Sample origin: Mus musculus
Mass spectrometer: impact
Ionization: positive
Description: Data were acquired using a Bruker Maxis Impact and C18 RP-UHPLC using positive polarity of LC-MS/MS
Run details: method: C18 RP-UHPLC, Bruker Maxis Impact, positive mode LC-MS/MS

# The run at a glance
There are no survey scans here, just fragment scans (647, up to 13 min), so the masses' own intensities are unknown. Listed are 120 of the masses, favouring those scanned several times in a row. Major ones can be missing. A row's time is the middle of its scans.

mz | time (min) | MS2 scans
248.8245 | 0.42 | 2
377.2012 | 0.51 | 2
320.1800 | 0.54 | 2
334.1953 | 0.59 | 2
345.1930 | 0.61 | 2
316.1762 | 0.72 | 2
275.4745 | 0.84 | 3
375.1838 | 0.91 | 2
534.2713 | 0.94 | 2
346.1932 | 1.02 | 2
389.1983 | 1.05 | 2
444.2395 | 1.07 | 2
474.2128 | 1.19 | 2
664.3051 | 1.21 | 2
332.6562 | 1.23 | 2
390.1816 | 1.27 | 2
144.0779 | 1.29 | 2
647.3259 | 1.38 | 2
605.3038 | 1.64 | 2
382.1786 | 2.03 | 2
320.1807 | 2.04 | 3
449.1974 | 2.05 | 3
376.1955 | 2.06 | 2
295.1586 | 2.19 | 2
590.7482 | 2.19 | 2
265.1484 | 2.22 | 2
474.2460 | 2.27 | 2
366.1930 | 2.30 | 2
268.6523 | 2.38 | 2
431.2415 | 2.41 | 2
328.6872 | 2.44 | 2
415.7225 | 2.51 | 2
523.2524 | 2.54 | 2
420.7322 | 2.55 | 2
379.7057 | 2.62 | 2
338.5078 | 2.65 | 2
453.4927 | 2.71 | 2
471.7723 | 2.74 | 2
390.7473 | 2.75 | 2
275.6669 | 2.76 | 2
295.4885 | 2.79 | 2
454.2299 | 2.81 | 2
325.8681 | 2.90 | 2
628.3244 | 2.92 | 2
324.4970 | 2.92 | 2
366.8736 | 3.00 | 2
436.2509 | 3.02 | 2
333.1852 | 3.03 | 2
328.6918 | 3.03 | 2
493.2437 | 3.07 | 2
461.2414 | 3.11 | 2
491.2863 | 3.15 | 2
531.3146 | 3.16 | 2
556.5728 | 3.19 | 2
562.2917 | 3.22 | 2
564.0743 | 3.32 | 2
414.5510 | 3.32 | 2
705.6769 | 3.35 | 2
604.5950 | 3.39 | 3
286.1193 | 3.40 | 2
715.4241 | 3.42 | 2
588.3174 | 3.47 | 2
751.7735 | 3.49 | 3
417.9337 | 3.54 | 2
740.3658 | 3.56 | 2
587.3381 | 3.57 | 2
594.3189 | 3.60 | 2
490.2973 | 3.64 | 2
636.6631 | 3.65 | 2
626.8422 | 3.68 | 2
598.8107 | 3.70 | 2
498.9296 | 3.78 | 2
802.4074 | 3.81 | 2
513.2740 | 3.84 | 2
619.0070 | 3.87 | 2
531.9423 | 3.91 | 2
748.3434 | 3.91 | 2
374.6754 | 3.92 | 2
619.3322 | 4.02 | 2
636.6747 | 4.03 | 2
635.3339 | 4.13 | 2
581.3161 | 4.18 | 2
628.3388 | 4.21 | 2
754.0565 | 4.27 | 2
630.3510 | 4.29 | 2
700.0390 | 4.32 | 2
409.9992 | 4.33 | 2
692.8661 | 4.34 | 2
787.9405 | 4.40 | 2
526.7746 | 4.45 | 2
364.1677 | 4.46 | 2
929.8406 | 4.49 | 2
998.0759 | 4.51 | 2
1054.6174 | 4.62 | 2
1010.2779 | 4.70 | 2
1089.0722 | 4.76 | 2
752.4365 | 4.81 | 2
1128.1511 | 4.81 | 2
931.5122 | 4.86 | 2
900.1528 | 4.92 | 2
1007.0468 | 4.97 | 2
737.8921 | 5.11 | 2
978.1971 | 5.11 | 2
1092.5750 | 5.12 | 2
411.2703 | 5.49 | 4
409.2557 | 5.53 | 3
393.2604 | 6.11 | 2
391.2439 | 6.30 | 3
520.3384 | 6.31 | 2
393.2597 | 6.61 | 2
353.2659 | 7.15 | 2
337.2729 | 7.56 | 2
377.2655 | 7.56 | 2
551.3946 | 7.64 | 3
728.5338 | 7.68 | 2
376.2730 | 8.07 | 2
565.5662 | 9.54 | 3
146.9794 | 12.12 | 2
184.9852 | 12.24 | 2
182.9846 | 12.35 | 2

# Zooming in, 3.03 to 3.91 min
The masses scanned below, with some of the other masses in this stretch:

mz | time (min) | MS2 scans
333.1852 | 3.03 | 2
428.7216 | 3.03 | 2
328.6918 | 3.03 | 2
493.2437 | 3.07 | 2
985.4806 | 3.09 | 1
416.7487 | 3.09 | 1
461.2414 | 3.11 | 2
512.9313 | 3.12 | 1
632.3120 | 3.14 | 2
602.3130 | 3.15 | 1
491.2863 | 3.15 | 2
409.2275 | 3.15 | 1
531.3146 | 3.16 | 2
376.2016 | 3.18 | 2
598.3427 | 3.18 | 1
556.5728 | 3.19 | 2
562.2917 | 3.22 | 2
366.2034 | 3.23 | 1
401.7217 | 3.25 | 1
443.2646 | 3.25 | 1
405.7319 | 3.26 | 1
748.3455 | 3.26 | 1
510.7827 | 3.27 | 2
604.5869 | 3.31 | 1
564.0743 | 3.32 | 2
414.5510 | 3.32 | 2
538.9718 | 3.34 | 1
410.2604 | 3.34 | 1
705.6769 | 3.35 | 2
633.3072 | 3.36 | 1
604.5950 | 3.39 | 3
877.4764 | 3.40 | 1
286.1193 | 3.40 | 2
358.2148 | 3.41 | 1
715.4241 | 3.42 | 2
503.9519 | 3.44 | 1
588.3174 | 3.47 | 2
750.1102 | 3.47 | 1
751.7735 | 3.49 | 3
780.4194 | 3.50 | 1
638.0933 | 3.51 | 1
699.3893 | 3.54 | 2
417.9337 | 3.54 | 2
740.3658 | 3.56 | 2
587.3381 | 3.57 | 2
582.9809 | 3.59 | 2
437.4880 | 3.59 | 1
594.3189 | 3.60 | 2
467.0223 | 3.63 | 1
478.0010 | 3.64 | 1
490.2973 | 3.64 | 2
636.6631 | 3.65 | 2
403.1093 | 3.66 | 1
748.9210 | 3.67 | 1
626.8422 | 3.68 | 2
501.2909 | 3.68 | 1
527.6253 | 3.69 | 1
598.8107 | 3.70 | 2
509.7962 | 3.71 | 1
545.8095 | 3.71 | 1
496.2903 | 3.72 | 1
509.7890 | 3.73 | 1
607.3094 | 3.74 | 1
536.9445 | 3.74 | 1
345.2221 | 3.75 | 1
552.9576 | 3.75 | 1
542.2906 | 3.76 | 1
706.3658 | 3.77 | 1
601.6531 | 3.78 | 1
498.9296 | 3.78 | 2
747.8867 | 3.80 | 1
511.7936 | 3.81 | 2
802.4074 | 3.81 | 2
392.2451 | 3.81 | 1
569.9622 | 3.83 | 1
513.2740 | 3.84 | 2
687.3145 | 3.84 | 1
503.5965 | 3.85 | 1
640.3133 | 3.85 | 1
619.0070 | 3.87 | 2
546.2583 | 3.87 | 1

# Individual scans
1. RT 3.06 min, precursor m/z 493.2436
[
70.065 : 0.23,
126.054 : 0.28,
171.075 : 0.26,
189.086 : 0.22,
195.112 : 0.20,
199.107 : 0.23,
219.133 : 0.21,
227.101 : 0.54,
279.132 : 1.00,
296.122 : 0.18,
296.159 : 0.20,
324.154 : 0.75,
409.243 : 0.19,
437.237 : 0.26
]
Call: Fragments with one fitting formula: 171.075 C7H11N2O3+, 70.065 C4H8N+. No formula scored well. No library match.

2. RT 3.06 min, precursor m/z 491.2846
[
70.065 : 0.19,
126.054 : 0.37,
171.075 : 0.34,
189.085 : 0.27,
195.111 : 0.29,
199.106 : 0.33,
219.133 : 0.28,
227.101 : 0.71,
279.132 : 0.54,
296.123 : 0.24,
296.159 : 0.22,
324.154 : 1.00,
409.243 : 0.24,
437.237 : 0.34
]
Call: Tentative composition C25H39N4O6+.
Fragment ions: 437.237: C21H33N4O6+ loss of C4H6; 409.243: C20H33N4O5+ loss of C5H6O; 324.154: C15H22N3O5+; 296.159: C14H22N3O4+; 296.123: C13H18N3O5+; 279.132: C14H19N2O4+; 227.101: C10H15N2O4+; 219.133: C9H19N2O4+; 199.106: C9H15N2O3+; 195.111: C10H15N2O2+; 189.085: C7H13N2O4+; 171.075: C7H11N2O3+; 126.054: C6H8NO2+; 70.065: C4H8N+

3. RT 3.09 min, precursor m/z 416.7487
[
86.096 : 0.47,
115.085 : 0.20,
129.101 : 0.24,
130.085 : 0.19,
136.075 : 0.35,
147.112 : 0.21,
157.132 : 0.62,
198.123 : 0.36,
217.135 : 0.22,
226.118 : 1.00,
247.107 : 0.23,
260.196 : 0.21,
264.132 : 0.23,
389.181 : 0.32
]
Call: Fragments with one fitting formula: 147.112 C6H15N2O2+, 86.096 C5H12N+. No formula scored well. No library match.

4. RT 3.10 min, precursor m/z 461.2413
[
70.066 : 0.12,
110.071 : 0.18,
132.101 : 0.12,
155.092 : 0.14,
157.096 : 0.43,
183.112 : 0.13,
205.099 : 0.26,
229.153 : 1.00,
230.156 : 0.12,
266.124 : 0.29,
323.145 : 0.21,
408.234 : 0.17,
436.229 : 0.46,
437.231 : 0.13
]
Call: Fragments with one fitting formula: 155.092 C6H11N4O+, 70.066 C4H8N+. No formula scored well. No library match.

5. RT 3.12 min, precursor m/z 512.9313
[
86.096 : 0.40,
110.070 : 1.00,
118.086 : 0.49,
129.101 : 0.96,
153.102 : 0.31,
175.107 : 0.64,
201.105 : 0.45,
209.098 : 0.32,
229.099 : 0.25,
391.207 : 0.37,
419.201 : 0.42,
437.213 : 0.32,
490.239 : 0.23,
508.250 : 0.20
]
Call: Fragments with one fitting formula: 118.086 C5H12NO2+, 110.070 C5H8N3+, 86.096 C5H12N+. No formula scored well. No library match.

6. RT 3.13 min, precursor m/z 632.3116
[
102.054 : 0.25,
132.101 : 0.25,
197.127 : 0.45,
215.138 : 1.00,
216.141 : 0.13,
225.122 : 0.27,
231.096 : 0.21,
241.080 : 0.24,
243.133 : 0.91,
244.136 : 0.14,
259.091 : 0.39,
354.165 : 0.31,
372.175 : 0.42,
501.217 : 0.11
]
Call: Ion C27H46N5O12+, likely [M+H]+ of C27H45N5O12; structure open. Likely class: Carboxylic acids and derivatives.
Fragment ions: 372.175: C16H26N3O7+; 354.165: C16H24N3O6+; 259.091: C10H15N2O6+; 243.133: C11H19N2O4+; 241.080: C10H13N2O5+; 231.096: C9H15N2O5+; 225.122: C11H17N2O3+; 215.138: C10H19N2O3+; 197.127: C10H17N2O2+; 132.101: C6H14NO2+; 102.054: C4H8NO2+

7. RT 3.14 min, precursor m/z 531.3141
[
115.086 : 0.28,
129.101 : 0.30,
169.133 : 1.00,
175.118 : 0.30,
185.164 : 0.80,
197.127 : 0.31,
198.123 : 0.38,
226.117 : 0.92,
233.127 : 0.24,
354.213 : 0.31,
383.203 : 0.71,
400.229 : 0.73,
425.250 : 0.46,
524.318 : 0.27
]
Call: Fragments with one fitting formula: 115.086 C5H11N2O+. No formula scored well. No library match.

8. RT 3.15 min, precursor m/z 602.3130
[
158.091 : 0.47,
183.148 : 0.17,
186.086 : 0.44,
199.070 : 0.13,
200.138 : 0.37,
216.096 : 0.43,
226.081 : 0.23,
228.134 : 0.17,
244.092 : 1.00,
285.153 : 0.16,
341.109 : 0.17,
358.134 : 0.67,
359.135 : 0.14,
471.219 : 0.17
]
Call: Tentatively CC(C)CC(NC(=O)C(CC(C)C)NC(=O)C(CC(N)=O)NC(=O)C(CCC(=O)O)NC(=O)C(N)CC(N)=O)C(=O)O or a related isomer (C25H43N7O10, [M+H]+). This scan alone may not settle the call.
Fragment ions: 358.134: C13H20N5O7+; 228.134: C10H18N3O3+; 216.096: C8H14N3O4+; 200.138: C9H18N3O2+; 199.070: C8H11N2O4+; 186.086: C7H12N3O3+; 183.148: C10H19N2O+; 158.091: C6H12N3O2+
Candidates for C25H43N7O10 [M+H]+, with the chance of each: CC(C)CC(NC(=O)C(CC(C)C)NC(=O)C(CC(N)=O)NC(=O)C(CCC(=O)O)NC(=O)C(N)CC(N)=O)C(=O)O, p=0.14; not listed, p=0.86

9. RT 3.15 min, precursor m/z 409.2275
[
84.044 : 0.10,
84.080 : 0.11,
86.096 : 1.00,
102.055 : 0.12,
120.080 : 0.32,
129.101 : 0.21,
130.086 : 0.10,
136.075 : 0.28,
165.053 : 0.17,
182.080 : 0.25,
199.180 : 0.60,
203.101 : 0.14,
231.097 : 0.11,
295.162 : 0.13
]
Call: Fragments with one fitting formula: 130.086 C6H12NO2+, 102.055 C4H8NO2+, 86.096 C5H12N+, 84.080 C5H10N+, 84.044 C4H6NO+. Formula candidates: C16H33N4O8+ 0.10. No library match.

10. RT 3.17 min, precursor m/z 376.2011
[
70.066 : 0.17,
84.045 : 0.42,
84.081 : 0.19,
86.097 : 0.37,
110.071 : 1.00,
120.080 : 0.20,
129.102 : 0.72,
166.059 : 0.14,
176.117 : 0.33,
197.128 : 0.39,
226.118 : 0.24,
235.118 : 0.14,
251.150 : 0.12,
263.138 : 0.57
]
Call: Fragments with one fitting formula: 86.097 C5H12N+, 84.081 C5H10N+, 84.045 C4H6NO+. No formula scored well. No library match.

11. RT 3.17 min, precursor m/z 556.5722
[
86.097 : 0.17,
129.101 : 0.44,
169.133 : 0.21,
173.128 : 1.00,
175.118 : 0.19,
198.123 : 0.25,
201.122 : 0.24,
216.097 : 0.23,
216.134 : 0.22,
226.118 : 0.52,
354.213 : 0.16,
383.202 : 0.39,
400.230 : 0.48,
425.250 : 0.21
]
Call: Fragments with one fitting formula: 86.097 C5H12N+. No formula scored well. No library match.

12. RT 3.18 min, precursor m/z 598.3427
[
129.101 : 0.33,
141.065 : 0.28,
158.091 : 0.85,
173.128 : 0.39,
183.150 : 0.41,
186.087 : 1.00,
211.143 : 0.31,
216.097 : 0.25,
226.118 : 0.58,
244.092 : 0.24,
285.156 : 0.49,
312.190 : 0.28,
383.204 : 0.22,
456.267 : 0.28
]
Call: Fragments with one fitting formula: 141.065 C6H9N2O2+. No formula scored well. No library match.

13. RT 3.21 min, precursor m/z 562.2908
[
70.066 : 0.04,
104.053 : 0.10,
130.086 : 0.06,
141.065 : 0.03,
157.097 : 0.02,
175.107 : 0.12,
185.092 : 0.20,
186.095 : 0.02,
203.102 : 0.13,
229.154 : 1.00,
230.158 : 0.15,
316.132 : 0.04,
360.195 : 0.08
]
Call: Ion C24H44N5O8S+, likely [M+H]+ of C24H43N5O8S; structure open.
Fragment ions: 316.132: C13H22N3O4S+; 229.154: C11H21N2O3+; 203.102: C8H15N2O4+; 185.092: C8H13N2O3+; 175.107: C7H15N2O3+; 130.086: C6H12NO2+; 104.053: C4H10NS+; 70.066: C4H8N+

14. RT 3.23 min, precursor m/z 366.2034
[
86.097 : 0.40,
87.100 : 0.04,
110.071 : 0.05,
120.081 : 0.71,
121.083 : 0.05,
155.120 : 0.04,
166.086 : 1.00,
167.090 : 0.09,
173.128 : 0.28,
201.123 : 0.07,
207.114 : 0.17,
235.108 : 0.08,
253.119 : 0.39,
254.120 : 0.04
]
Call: Ion C18H28N3O5+, likely [M+H]+ of C18H27N3O5; structure open. Likely class: Polypeptides.
Fragment ions: 253.119: C15H15N3O+•; 235.108: C12H15N2O3+; 201.123: C9H17N2O3+; 173.128: C8H17N2O2+; 166.086: C9H12NO2+; 110.071: C5H8N3+; 86.097: C5H12N+
Candidates for C18H27N3O5 [M+H]+, with the chance of each: Leu-Ser-Phe, CC(C)CC(N)C(=O)NC(CO)C(=O)NC(Cc1ccccc1)C(=O)O, p=0.21; Ile-Ser-Phe, CCC(C)C(N)C(=O)NC(CO)C(=O)NC(Cc1ccccc1)C(=O)O, p=0.09; not listed, p=0.70

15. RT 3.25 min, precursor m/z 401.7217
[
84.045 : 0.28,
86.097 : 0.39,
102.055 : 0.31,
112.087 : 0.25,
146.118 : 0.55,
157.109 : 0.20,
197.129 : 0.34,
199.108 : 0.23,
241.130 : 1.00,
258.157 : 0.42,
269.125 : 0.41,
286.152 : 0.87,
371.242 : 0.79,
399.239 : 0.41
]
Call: Fragments with one fitting formula: 146.118 C7H16NO2+, 102.055 C4H8NO2+. No formula scored well. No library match.

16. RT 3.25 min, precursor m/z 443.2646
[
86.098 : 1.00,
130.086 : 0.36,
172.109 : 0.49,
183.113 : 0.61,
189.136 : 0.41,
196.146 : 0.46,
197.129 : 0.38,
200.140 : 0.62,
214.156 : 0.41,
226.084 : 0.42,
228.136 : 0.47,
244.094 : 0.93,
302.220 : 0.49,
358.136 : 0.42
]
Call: Fragments with one fitting formula: 130.086 C6H12NO2+. No formula scored well. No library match.

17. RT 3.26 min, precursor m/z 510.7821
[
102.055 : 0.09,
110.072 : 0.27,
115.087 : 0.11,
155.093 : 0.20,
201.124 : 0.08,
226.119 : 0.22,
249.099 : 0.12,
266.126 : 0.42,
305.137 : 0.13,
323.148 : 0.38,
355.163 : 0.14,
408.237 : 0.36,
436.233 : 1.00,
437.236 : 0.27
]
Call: Fragments with one fitting formula: 115.087 C5H11N2O+, 102.055 C4H8NO2+. No formula scored well. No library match.

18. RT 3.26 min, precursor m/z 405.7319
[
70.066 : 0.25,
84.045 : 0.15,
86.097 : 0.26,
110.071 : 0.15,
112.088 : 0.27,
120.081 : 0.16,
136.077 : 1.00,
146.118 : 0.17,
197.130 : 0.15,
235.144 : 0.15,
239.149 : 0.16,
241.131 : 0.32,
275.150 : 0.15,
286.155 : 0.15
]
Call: Fragments with one fitting formula: 146.118 C7H16NO2+, 86.097 C5H12N+, 70.066 C4H8N+. No formula scored well. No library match.

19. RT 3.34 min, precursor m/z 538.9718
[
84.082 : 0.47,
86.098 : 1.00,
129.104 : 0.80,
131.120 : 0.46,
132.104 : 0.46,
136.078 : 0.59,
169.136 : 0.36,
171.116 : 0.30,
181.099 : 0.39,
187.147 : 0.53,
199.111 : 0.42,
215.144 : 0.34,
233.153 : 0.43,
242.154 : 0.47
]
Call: Fragments with one fitting formula: 171.116 C13H15+. No formula scored well. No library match.

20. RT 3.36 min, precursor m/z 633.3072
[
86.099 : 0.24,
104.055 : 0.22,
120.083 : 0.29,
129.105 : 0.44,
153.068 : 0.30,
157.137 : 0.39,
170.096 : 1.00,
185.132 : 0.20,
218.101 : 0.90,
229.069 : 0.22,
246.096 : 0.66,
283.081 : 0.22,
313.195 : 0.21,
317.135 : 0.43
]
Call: Fragments with one fitting formula: 170.096 C12H12N+. No formula scored well. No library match.

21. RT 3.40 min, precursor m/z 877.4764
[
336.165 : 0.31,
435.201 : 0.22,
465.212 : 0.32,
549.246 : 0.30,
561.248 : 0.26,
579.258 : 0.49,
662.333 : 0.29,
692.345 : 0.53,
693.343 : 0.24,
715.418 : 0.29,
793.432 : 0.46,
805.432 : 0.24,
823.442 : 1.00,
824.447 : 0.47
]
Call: Losses from the precursor: 3 H2O to 823.442. No formula scored well. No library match.

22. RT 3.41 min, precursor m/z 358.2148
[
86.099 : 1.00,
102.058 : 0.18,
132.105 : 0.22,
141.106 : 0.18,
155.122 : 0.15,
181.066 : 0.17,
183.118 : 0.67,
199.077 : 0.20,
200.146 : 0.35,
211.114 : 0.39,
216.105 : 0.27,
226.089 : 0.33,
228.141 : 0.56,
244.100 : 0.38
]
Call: Tentative composition C17H32N3O3S+. Another ion of the same compound would help confirm this.
Fragment ions: 244.100: C11H18NO3S+; 228.141: C12H22NOS+; 226.089: C11H16NO2S+; 216.105: C10H18NO2S+; 211.114: C12H19OS+; 200.146: C11H22NS+; 199.077: C10H15O2S+; 183.118: C11H19S+; 181.066: C8H11N3S+•

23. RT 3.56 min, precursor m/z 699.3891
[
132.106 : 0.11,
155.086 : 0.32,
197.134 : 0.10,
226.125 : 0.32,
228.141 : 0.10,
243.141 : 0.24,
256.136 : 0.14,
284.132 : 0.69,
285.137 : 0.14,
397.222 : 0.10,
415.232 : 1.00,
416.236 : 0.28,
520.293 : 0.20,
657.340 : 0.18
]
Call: Losses from the precursor: C3H6 to 657.340. Fragments with one fitting formula: 155.086 C12H11+. No formula scored well. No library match.

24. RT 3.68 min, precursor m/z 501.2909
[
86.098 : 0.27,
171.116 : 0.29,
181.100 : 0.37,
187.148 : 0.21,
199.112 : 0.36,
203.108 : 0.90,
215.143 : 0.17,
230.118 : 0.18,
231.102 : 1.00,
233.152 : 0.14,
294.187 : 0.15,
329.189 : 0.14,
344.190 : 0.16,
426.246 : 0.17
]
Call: Fragments with one fitting formula: 171.116 C13H15+. No formula scored well. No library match.

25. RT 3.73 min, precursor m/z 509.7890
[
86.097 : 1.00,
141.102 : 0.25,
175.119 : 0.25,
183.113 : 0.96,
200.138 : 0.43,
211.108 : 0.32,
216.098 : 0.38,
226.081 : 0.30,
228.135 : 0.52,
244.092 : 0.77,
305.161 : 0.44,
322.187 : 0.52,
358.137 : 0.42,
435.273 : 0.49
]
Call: Fragments with one fitting formula: 141.102 C7H13N2O+, 86.097 C5H12N+. No formula scored well. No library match.

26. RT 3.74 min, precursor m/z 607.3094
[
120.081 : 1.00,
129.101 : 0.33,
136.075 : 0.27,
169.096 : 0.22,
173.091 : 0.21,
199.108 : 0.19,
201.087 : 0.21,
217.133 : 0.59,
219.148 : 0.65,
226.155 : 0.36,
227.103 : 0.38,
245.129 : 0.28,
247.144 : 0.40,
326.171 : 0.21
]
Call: No formula scored well. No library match.

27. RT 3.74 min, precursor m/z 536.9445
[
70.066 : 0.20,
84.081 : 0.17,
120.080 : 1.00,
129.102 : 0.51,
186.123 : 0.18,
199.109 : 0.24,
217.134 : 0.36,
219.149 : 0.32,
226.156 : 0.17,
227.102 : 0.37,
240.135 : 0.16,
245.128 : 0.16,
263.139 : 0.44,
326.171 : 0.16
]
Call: Fragments with one fitting formula: 84.081 C5H10N+, 70.066 C4H8N+. No formula scored well. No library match.

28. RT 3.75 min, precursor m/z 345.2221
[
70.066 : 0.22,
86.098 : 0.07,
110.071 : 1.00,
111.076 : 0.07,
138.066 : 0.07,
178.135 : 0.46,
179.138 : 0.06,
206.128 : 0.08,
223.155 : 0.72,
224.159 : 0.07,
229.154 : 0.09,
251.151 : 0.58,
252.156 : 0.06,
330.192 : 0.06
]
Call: Reads as magnesium adduct ion (MgC13H34N2O5Na+).

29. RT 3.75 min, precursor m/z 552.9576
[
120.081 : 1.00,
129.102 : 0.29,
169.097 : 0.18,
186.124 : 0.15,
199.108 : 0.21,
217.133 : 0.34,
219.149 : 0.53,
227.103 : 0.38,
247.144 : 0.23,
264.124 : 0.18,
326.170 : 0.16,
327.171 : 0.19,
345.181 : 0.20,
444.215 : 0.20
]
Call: No formula scored well. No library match.

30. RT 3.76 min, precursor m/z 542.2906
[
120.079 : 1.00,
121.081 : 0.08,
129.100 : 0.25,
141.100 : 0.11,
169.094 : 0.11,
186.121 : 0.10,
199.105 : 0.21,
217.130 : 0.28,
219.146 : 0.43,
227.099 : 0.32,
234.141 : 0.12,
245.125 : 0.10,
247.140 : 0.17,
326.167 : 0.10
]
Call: Tentative composition C23H40N7O8+. The call may need more than this one scan.
Fragment ions: 199.105: C7H13N5O2+•; 169.094: C6H11N5O+•

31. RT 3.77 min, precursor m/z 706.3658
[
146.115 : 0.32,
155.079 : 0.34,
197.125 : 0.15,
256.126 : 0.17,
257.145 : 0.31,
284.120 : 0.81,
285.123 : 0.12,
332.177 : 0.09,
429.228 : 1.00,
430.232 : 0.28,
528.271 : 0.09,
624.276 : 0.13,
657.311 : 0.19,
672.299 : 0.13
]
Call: C41H46F2N7O2+ fits the precursor's mass; [M+H]+ of C41H45F2N7O2. Structure not assigned.
Fragment ions: 657.311: C40H39F2N6O+; 624.276: C39H34F2N6+•; 332.177: C18H23FN3O2+; 257.145: C13H19F2N2O+; 197.125: C8H15N5O+•; 155.079: C5H9N5O+•

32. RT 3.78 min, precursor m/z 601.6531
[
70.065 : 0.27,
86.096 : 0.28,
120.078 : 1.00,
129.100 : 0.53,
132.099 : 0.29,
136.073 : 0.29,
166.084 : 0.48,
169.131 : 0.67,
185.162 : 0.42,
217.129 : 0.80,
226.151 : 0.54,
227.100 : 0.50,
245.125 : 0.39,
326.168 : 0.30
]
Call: Fragments with one fitting formula: 86.096 C5H12N+, 70.065 C4H8N+. No formula scored well. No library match.

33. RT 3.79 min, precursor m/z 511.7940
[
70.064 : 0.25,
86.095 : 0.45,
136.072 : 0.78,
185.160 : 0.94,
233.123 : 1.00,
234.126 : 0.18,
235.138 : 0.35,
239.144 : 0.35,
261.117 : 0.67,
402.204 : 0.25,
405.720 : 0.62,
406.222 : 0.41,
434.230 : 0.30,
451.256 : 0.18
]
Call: Fragments with one fitting formula: 70.064 C4H8N+. No formula scored well. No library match.

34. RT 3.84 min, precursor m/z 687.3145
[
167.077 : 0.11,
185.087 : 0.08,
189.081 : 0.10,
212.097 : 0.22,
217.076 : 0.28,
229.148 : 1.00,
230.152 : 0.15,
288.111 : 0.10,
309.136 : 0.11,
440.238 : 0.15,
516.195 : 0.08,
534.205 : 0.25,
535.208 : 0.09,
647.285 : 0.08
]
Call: Formula only (level 4): C34H39FN10O5, [M+H]+.
Fragment ions: 647.285: C31H36FN10O5+ loss of C3H4; 516.195: C26H26N7O5+; 189.081: C11H10FN2+

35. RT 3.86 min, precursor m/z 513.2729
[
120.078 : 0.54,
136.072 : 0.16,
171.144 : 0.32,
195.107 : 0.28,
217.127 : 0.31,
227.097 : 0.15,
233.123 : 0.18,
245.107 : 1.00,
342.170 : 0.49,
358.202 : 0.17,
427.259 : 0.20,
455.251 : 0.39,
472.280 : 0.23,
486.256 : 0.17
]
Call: No formula scored well. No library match.

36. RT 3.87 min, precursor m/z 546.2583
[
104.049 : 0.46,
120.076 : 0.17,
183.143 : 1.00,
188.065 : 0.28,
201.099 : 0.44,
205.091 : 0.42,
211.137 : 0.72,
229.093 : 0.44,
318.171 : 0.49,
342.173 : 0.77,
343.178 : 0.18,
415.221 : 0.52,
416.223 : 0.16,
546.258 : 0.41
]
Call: Fragments with one fitting formula: 104.049 C7H6N+. No formula scored well. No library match.

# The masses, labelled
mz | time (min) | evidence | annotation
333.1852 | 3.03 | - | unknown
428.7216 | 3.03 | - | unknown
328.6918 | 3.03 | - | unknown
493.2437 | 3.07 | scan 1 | unknown
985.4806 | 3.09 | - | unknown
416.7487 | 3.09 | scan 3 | unknown
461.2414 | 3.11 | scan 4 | unknown
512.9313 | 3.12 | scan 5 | unknown
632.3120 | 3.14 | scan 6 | probably C27H45N5O12 [M+H]+
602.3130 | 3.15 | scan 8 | tentatively CC(C)CC(NC(=O)C(CC(C)C)NC(=O)C(CC(N)=O)NC(=O)C(CCC(=O)O)NC(=O)C(N)CC(N)=O)C(=O)O or an isomer, C25H43N7O10 [M+H]+
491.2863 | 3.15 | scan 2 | tentatively C25H39N4O6+
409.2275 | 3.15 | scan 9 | unknown
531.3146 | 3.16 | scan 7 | unknown
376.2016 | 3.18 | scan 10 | unknown
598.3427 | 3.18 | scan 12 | unknown
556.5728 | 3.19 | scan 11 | unknown
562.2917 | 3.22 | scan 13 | probably C24H43N5O8S [M+H]+
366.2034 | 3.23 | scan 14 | probably C18H27N3O5 [M+H]+
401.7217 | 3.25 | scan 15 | unknown
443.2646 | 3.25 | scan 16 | unknown
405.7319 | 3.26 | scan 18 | unknown
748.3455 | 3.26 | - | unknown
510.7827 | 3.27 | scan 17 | unknown
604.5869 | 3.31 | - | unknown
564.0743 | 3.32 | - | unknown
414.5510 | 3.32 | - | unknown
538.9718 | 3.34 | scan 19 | unknown
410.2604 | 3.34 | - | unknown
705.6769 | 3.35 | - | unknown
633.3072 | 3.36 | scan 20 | unknown
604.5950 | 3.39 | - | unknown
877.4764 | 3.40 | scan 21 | unknown
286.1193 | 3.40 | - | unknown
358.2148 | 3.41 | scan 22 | tentatively C17H32N3O3S+
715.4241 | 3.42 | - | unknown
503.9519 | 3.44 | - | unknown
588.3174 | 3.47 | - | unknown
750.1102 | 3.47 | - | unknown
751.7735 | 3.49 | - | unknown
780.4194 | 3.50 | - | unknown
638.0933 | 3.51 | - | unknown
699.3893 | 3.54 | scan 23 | unknown
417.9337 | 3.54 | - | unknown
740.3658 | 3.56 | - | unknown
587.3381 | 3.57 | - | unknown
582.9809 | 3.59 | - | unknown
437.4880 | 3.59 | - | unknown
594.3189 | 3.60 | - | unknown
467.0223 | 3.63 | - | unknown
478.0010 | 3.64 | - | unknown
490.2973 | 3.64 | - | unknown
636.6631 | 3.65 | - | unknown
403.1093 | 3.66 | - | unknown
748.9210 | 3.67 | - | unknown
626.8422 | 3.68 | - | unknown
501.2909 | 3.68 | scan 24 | unknown
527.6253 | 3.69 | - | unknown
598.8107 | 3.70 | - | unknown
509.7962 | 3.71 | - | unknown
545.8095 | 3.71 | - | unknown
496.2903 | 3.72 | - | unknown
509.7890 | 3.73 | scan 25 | unknown
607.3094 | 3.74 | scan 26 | unknown
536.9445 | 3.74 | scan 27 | unknown
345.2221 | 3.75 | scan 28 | probably a magnesium adduct ion
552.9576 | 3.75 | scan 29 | unknown
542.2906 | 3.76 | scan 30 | tentatively C23H40N7O8+
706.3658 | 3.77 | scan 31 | probably C41H45F2N7O2 [M+H]+
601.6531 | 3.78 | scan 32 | unknown
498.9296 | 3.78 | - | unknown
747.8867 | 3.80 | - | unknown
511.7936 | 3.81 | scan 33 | unknown
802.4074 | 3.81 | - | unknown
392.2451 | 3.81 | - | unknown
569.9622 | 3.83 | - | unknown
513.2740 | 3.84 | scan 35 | unknown
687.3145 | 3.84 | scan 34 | probably C34H39FN10O5 [M+H]+
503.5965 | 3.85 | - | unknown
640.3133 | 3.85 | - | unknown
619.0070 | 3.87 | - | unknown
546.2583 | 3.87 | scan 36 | unknown